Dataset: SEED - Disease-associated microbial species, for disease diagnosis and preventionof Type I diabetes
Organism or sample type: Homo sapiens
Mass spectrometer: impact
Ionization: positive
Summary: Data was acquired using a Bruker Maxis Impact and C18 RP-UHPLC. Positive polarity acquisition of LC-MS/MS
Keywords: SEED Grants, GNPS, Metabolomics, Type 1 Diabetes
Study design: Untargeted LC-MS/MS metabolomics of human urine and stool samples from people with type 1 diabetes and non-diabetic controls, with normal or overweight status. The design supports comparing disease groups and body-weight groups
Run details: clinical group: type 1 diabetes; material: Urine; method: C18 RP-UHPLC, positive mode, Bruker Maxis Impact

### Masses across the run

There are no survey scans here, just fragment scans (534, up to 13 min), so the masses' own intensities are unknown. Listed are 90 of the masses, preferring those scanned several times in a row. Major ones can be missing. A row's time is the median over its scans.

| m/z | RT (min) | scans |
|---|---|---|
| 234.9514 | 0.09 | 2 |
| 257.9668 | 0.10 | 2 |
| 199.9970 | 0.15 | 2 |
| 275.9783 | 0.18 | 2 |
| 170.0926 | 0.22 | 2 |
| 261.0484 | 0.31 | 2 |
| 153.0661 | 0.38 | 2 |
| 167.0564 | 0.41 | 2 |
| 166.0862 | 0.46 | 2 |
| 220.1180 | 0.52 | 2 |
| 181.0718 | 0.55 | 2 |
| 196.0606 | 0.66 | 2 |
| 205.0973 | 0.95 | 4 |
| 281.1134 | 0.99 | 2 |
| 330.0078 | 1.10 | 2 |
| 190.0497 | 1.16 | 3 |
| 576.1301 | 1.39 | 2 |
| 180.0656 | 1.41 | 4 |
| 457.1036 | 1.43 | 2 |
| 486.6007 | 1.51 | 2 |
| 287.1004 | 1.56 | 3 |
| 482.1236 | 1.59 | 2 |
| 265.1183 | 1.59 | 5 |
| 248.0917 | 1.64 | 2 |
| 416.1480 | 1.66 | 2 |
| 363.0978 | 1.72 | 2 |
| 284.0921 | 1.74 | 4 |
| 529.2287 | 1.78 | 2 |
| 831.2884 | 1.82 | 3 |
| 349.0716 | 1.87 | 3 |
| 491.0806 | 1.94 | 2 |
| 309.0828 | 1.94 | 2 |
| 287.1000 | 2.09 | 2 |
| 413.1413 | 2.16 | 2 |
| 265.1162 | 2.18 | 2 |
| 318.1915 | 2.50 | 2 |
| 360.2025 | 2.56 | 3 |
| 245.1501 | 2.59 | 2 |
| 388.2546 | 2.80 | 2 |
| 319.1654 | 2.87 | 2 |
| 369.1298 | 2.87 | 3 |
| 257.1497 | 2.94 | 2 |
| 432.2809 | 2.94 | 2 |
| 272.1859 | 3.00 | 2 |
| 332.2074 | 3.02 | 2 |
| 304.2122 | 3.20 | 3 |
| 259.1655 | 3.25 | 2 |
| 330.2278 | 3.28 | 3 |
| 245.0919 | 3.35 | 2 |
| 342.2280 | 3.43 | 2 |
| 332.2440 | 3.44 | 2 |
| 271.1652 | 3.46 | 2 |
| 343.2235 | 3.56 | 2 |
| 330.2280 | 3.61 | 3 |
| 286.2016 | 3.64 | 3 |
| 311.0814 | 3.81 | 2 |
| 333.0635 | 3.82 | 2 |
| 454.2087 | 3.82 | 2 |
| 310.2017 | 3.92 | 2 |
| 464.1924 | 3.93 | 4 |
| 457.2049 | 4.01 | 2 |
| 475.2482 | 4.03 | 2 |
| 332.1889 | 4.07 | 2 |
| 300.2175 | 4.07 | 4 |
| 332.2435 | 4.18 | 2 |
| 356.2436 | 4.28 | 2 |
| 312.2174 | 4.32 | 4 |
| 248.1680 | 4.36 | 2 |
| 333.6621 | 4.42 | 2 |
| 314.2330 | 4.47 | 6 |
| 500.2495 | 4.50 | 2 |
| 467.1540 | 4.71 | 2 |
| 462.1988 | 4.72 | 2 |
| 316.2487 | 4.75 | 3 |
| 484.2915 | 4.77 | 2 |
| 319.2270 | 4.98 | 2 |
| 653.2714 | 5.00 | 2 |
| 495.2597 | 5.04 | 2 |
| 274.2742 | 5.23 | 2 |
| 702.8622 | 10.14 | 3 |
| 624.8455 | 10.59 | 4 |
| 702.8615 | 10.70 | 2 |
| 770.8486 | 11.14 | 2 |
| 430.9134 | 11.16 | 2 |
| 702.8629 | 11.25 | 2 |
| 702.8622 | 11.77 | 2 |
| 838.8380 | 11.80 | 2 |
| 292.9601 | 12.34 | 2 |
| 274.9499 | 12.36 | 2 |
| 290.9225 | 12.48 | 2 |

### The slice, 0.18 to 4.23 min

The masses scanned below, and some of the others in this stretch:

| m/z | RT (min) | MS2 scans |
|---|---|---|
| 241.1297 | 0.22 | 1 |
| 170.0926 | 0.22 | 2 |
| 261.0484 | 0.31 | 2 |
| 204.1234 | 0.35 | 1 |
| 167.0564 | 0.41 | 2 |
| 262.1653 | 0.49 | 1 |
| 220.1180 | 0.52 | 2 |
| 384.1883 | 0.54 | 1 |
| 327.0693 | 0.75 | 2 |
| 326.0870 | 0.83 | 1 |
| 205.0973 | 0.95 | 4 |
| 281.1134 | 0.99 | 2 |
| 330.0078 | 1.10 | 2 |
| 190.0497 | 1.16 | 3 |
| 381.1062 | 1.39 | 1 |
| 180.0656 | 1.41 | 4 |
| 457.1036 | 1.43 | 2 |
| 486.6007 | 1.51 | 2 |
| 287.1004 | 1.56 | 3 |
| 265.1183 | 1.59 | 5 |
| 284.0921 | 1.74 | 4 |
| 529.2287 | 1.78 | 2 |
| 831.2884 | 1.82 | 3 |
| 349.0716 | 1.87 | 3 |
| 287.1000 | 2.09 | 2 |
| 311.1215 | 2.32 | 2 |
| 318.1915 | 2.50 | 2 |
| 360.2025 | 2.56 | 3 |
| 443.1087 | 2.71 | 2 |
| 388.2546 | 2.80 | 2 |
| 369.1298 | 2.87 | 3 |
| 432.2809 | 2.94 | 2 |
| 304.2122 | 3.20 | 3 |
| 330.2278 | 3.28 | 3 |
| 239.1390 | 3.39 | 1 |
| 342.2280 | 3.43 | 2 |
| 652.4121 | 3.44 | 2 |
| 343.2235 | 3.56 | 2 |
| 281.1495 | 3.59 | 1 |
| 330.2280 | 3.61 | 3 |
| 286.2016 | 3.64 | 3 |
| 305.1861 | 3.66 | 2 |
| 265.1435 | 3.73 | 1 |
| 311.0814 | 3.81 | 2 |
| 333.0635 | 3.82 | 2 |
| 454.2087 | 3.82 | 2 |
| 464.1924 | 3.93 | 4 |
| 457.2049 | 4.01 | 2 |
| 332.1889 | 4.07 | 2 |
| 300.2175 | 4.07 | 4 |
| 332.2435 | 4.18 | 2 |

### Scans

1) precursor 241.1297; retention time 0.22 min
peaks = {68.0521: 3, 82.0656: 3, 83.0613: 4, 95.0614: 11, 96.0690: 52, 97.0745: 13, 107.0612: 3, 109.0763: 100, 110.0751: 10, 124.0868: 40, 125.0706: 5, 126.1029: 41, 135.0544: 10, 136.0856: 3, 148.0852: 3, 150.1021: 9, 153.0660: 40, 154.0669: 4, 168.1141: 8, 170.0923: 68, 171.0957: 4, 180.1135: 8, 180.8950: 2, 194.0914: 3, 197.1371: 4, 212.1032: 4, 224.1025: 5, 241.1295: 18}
Neutral formula C10H16N4O3 ([M+H]+); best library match Anserine, SMILES Cn1cncc1CC(N=C(O)CCN)C(=O)O. Compound class: Organic acids and derivatives > Peptidomimetics.
Fragment ions: 241.1295: C10H17N4O3+ (precursor); 224.1025: C10H14N3O3+ loss of NH3; 212.1032: C9H14N3O3+ loss of CH3N; 180.1135: C9H14N3O+ loss of CH3NO2; 170.0923: C7H12N3O2+ loss of C3H5NO; 168.1141: C8H14N3O+ loss of C2H3NO2; 153.0660: C7H9N2O2+ from *C(Cc1cncn1C)C(=O)O; 150.1021: C8H12N3+ loss of C2H5NO3; 126.1029: C6H12N3+ loss of C4H5NO3; 125.0706: C6H9N2O+ loss of C4H8N2O2; 124.0868: C6H10N3+ loss of C4H7NO3; 109.0763: C6H9N2+ loss of C4H8N2O3; 107.0612: C6H7N2+ loss of C4H10N2O3; 95.0614: C5H7N2+ from *Cc1cncn1C; 83.0613: C4H7N2+ from *c1cncn1C; 82.0656: C5H8N+ loss of C5H9N3O3

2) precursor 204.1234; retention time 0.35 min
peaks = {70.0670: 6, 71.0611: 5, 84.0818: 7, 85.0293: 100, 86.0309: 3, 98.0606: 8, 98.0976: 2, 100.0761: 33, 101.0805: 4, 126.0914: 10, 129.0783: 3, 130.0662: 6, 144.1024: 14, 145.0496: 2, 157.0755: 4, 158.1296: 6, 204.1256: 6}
The ion is C9H18NO4+.
Fragment ions: 204.1256: C9H18NO4+ (precursor); 144.1024: C7H14NO2+ loss of C2H4O2; 126.0914: C7H12NO+ loss of C2H6O3; 100.0761: C5H10NO+ loss of C4H8O3; 98.0606: C5H8NO+ loss of C4H10O3; 85.0293: C4H5O2+ loss of C5H13NO2; 84.0818: C5H10N+ loss of C4H8O4

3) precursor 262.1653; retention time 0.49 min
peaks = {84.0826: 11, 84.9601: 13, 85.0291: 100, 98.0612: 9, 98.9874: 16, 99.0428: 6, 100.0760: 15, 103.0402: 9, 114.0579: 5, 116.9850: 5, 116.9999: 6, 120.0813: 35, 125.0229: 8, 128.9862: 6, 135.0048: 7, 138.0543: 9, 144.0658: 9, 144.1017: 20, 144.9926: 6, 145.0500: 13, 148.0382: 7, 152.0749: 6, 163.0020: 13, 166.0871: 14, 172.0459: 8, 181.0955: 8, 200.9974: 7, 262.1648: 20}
Likely formula C12H23NO5 ([M+H]+, ion C12H24NO5+).
Fragment ions: 262.1648: C12H24NO5+ (precursor); 166.0871: C9H12NO2+; 145.0500: C6H9O4+ loss of C6H15NO; 144.1017: C7H14NO2+ loss of C5H10O3; 144.0658: C6H10NO3+ loss of C6H14O2; 138.0543: C7H8NO2+; 125.0229: C6H5O3+; 120.0813: C8H10N+; 100.0760: C5H10NO+ loss of C7H14O4; 98.0612: C5H8NO+ loss of C7H16O4; 85.0291: C4H5O2+ loss of C8H19NO3

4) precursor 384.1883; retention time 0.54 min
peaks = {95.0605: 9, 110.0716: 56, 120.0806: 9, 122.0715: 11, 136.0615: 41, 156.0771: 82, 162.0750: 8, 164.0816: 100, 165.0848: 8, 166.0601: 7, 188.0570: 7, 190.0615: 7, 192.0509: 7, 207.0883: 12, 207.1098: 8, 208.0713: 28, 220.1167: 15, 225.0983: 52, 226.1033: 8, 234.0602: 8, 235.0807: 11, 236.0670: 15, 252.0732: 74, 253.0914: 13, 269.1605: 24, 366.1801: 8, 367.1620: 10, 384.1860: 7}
Tentatively CC(C)CC(NC(=O)C(Cc1cnc[nH]1)NC(=O)C(N)CC(=O)O)C(=O)O or a related isomer (C16H25N5O6, [M+H]+).
Fragment ions: 384.1860: C16H26N5O6+ (precursor); 367.1620: C16H23N4O6+ loss of NH3; 269.1605: C12H21N4O3+ loss of C4H5NO3; 252.0732: C9H10N5O4+ loss of C7H16O2; 236.0670: C10H10N3O4+ loss of C6H16N2O2; 225.0983: C9H13N4O3+ loss of C7H13NO3; 208.0713: C9H10N3O3+ loss of C7H16N2O3; 207.1098: C6H15N4O4+ loss of C10H11NO2; 207.0883: C9H11N4O2+ loss of C7H15NO4; 192.0509: C6H10NO6+ loss of C10H16N4; 190.0615: C9H8N3O2+ loss of C7H18N2O4; 188.0570: C8H6N5O+; 164.0816: C8H10N3O+; 156.0771: C6H10N3O2+; 122.0715: C6H8N3+; 120.0806: C8H10N+; 110.0716: C5H8N3+; 95.0605: C5H7N2+

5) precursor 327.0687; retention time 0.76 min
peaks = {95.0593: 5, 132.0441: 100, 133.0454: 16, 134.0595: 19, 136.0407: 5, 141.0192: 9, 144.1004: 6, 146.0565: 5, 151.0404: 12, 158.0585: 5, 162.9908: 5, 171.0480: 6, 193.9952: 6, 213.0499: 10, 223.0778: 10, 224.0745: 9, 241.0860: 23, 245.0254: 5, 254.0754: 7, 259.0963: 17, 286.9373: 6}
Tentative composition C12H16NaO9+. Another ion of the same compound would help confirm this. Some main peaks are unassigned, so the spectrum may be mixed.

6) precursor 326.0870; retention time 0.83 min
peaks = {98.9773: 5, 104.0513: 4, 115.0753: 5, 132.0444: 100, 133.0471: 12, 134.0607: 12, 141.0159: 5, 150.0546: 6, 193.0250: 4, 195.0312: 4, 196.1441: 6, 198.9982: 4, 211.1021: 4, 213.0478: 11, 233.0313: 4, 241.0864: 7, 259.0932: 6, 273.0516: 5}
Likely formula C14H15NO8 ([M+H]+, ion C14H16NO8+).
Fragment ions: 150.0546: C8H8NO2+ loss of C6H8O6; 134.0607: C8H8NO+ loss of C6H8O7; 132.0444: C8H6NO+ loss of C6H10O7; 115.0753: C6H11O2+
Candidates for C14H15NO8 [M+H]+, with the chance of each: O=C1Nc2ccccc2C1OC1OC(C(=O)O)C(O)C(O)C1O (in silico): 14%; Dihyroxy-1H-indole glucuronide I, O=C(O)C1OC(Oc2cc3[nH]ccc3cc2O)C(O)C(O)C1O: 8%; N#CC(OC(=O)C1OC(O)C(O)C(O)C1O)c1ccc(O)cc1: 5%; something else: 73%

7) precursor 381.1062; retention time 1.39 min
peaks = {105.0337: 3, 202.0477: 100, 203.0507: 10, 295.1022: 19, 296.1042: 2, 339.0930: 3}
The ion is C18H18N2NaO6+.
Fragment ions: 202.0477: C9H9NNaO3+ loss of C9H9NO3

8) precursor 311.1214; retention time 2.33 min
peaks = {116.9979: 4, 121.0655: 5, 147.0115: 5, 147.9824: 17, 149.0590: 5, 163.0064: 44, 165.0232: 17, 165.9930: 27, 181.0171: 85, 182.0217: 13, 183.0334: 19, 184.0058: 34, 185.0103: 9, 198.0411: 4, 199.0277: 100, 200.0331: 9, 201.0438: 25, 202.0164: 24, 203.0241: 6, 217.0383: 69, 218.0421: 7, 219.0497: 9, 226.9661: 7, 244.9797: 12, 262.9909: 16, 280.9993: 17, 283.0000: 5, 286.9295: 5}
Likely metal adduct ion.

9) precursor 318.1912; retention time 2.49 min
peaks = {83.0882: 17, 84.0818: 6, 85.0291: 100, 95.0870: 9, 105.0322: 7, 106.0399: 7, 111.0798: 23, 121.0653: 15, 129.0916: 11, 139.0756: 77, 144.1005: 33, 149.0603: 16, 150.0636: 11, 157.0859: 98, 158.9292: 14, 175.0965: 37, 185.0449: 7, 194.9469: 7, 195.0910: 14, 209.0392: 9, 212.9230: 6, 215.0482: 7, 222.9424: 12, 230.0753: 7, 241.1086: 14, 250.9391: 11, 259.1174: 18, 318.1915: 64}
The ion is C15H28NO6+. Likely class: Fatty Acyls.
Fragment ions: 318.1915: C15H28NO6+ (precursor); 259.1174: C12H19O6+ loss of C3H9N; 241.1086: C12H17O5+; 175.0965: C8H15O4+ loss of C7H13NO2; 157.0859: C8H13O3+ loss of C7H15NO3; 149.0603: C9H9O2+; 139.0756: C8H11O2+ loss of C7H17NO4; 129.0916: C7H13O2+ loss of C8H15NO4; 121.0653: C8H9O+; 111.0798: C7H11O+; 85.0291: C4H5O2+; 84.0818: C5H10N+

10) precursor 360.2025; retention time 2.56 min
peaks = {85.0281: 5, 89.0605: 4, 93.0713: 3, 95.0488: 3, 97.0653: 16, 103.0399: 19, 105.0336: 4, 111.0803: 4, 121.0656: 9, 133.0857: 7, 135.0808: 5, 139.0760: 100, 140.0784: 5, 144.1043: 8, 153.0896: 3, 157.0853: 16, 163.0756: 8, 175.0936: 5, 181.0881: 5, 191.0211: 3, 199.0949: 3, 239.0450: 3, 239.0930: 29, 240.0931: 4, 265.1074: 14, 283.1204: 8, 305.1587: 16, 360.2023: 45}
The ion is C17H30NO7+. Likely class: Fatty Acyls.
Fragment ions: 360.2023: C17H30NO7+ (precursor); 265.1074: C14H17O5+; 163.0756: C10H11O2+; 157.0853: C8H13O3+; 139.0760: C8H11O2+; 135.0808: C9H11O+; 133.0857: C6H13O3+; 121.0656: C8H9O+; 111.0803: C7H11O+; 105.0336: C7H5O+; 103.0399: C4H7O3+; 97.0653: C6H9O+; 85.0281: C4H5O2+

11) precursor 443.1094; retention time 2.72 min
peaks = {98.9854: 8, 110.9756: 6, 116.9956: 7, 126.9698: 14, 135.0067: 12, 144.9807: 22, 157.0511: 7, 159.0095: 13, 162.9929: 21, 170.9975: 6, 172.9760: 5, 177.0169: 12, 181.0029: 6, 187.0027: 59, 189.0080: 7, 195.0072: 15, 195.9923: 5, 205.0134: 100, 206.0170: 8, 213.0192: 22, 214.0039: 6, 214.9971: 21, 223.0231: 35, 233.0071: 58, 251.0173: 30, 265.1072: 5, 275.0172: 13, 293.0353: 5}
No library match. Candidate ion formulas, none certain: C13H25N4O9P2+ 0.17. Fragments with one fitting formula: 157.0511 C8H5N4+.

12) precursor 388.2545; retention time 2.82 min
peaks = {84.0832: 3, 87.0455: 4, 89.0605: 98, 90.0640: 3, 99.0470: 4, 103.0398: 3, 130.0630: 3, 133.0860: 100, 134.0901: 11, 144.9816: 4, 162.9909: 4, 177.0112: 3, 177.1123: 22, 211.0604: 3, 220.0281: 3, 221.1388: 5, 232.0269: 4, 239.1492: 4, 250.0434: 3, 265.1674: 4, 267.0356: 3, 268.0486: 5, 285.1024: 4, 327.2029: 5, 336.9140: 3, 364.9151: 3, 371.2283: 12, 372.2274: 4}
Octaethylene glycol, OCCOCCOCCOCCOCCOCCOCCOCCO; C16H34O9, [M+NH4]+. No standard was run. Likely class: Organooxygen compounds.
Fragment ions: 371.2283: C16H35O9+ loss of NH3; 327.2029: C14H31O8+ from *OCCOCCOCCOCCOCCOCCOCCO; 239.1492: C10H23O6+ from *OCCOCCOCCOCCOCCO; 177.1123: C8H17O4+ from *CCOCCOCCOCCO; 133.0860: C6H13O3+ from *CCOCCOCCO; 89.0605: C4H9O2+ from *CCOCCO
Candidates for C16H34O9 [M+NH4]+, with the chance of each: Octaethylene glycol, OCCOCCOCCOCCOCCOCCOCCOCCO: 90%; something else: 10%

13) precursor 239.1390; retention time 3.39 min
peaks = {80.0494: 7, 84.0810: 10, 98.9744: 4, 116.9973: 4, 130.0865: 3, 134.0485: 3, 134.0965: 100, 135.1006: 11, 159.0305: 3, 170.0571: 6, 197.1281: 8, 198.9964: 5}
Likely formula C12H18N2O3 ([M+H]+, ion C12H19N2O3+). Likely class: Carboxylic acids and derivatives.
Fragment ions: 197.1281: C10H17N2O2+ loss of C2H2O; 134.0965: C9H12N+ loss of C3H7NO3; 84.0810: C5H10N+ loss of C7H9NO3; 80.0494: C5H6N+ loss of C7H13NO3
Candidates for C12H18N2O3 [M+H]+, with the chance of each: CC(=O)NC(CCCCn1cccc1)C(=O)O (in silico): 21%; something else: 79%

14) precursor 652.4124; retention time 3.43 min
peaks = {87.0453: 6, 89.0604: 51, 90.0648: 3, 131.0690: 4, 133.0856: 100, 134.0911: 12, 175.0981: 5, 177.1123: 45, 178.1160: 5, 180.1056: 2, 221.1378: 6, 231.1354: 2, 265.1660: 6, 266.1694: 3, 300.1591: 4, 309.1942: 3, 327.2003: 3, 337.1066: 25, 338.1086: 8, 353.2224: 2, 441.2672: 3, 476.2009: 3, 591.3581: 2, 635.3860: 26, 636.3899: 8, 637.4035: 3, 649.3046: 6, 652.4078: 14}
Formula C28H58O15, ion [M+NH4]+. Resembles HO-PEG14-OH (OCCOCCOCCOCCOCCOCCOCCOCCOCCOCCOCCOCCOCCOCCO) but not peak for peak; possibly an isomer.
Fragment ions: 652.4078: C28H62NO15+ (precursor); 635.3860: C28H59O15+ loss of NH3; 221.1378: C10H21O5+; 177.1123: C8H17O4+; 133.0856: C6H13O3+; 89.0604: C4H9O2+

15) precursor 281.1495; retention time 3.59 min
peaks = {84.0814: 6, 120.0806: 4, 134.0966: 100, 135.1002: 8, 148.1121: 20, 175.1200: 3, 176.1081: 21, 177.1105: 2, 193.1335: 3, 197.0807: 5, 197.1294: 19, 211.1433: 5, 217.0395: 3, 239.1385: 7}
The ion is C14H21N2O4+. Likely class: Carboxylic acids and derivatives.
Fragment ions: 239.1385: C12H19N2O3+ loss of C2H2O; 197.1294: C10H17N2O2+ loss of C4H4O2; 197.0807: C10H13O4+ loss of C4H8N2; 176.1081: C11H14NO+ loss of C3H7NO3; 148.1121: C10H14N+ loss of C4H7NO4; 134.0966: C9H12N+ loss of C5H9NO4; 120.0806: C8H10N+ loss of C6H11NO4; 84.0814: C5H10N+ loss of C9H11NO4
Candidates for C14H20N2O4 [M+H]+, with the chance of each: CC(=O)NC(CCCCn1c(C)ccc1C=O)C(=O)O (in silico): 14%; CC(=O)NC1C=CC(CCC(NC(C)=O)C(=O)O)C=C1: 9%; CC(=O)NC(CCCCn1cccc1C(C)=O)C(=O)O (in silico): 4%; something else: 73%

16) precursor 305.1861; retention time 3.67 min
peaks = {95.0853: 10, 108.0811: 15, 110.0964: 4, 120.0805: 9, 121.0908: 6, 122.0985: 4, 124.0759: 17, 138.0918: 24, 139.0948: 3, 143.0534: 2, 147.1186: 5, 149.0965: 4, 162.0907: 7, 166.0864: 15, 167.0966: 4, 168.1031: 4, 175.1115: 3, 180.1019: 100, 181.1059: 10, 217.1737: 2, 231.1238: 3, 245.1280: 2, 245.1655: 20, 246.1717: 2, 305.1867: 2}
The ion is C17H25N2O3+.
Fragment ions: 305.1867: C17H25N2O3+ (precursor); 245.1655: C15H21N2O+ loss of C2H4O2; 180.1019: C10H14NO2+ loss of C7H11NO; 166.0864: C9H12NO2+ loss of C8H13NO; 162.0907: C10H12NO+ loss of C7H13NO2; 138.0918: C8H12NO+ loss of C9H13NO2; 124.0759: C7H10NO+ loss of C10H15NO2; 120.0805: C8H10N+ loss of C9H15NO3; 108.0811: C7H10N+ loss of C10H15NO3; 95.0853: C7H11+

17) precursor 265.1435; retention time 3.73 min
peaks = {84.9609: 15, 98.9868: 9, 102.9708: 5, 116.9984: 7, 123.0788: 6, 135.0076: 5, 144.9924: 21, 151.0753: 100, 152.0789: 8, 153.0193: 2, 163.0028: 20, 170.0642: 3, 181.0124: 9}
Likely formula C15H20O4 ([M+H]+, ion C15H21O4+).
Fragment ions: 151.0753: C9H11O2+ loss of C6H10O2

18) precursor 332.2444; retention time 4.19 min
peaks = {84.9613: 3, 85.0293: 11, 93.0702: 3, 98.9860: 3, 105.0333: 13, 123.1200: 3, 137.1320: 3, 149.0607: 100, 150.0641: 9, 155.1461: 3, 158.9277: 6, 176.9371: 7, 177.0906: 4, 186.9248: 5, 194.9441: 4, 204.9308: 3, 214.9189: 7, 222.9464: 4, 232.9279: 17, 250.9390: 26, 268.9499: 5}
The ion is C17H34NO5+. A better scan would help confirm this.
Fragment ions: 149.0607: C9H9O2+; 105.0333: C7H5O+; 85.0293: C4H5O2+

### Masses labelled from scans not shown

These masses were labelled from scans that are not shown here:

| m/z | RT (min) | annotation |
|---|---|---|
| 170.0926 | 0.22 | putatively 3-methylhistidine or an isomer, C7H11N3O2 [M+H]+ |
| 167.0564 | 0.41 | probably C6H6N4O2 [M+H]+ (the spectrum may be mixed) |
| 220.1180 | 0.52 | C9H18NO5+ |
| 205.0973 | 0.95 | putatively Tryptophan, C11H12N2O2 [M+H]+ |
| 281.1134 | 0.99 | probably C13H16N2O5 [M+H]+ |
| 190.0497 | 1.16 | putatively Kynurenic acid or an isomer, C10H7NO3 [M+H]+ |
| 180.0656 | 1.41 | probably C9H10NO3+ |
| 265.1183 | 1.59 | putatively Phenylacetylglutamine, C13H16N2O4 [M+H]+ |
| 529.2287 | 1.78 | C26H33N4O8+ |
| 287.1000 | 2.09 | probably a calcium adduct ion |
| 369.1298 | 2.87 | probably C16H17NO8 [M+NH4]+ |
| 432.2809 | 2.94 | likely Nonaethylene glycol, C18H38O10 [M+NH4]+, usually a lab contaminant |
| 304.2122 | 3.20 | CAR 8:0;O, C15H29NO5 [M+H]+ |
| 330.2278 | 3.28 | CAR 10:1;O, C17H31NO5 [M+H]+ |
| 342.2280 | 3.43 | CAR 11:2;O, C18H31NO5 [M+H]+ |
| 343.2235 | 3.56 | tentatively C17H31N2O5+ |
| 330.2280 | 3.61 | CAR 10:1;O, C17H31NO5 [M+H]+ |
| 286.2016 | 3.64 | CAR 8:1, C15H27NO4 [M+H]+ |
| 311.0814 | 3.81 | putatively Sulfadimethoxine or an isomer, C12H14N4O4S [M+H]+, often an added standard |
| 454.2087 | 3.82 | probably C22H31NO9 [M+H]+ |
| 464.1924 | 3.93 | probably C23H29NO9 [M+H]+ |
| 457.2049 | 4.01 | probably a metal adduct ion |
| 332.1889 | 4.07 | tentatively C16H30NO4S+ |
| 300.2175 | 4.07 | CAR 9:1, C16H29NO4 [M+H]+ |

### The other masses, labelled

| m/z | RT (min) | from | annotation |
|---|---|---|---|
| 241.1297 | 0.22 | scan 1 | putatively Anserine, C10H16N4O3 [M+H]+ |
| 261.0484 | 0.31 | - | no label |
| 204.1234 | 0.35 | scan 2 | C9H18NO4+ |
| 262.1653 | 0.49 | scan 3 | probably C12H23NO5 [M+H]+ |
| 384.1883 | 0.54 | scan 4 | tentatively CC(C)CC(NC(=O)C(Cc1cnc[nH]1)NC(=O)C(N)CC(=O)O)C(=O)O or an isomer, C16H25N5O6 [M+H]+ |
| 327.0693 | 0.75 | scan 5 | tentatively C12H16NaO9+ (the spectrum may be mixed) |
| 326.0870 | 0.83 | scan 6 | probably C14H15NO8 [M+H]+ |
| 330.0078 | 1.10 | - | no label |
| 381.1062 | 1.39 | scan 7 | C18H18N2NaO6+ |
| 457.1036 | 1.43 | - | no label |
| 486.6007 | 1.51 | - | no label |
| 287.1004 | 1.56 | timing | probably [M+Na]+ of the molecule that gives 265.1183 (putatively Phenylacetylglutamine) |
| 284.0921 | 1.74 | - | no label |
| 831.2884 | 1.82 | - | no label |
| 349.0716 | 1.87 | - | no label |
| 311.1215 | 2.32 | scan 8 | probably a metal adduct ion |
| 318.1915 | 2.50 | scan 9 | C15H28NO6+ |
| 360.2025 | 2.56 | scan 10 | C17H30NO7+ |
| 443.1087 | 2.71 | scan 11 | no label |
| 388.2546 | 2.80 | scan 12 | Octaethylene glycol, C16H34O9 [M+NH4]+, usually a lab contaminant |
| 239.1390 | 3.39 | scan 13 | probably C12H18N2O3 [M+H]+ |
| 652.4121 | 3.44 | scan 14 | tentatively HO-PEG14-OH or an isomer, C28H58O15 [M+NH4]+, usually a lab contaminant |
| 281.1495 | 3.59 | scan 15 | C14H21N2O4+ |
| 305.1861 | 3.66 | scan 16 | C17H25N2O3+ |
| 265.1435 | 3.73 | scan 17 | probably C15H20O4 [M+H]+ |
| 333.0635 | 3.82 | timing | probably [M+Na]+ of the molecule that gives 311.0814 (putatively Sulfadimethoxine or an isomer), often an added standard |
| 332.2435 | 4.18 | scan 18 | probably C17H34NO5+ |

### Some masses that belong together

- At 1.59 min, 2 masses probably come from one molecule, putatively Phenylacetylglutamine (C13H16N2O4): 265.1183 [M+H]+ and 287.1004 [M+Na]+.
- At 3.81 min, 2 masses probably come from one molecule, putatively Sulfadimethoxine or an isomer (C12H14N4O4S), often an added standard: 311.0814 [M+H]+ and 333.0635 [M+Na]+.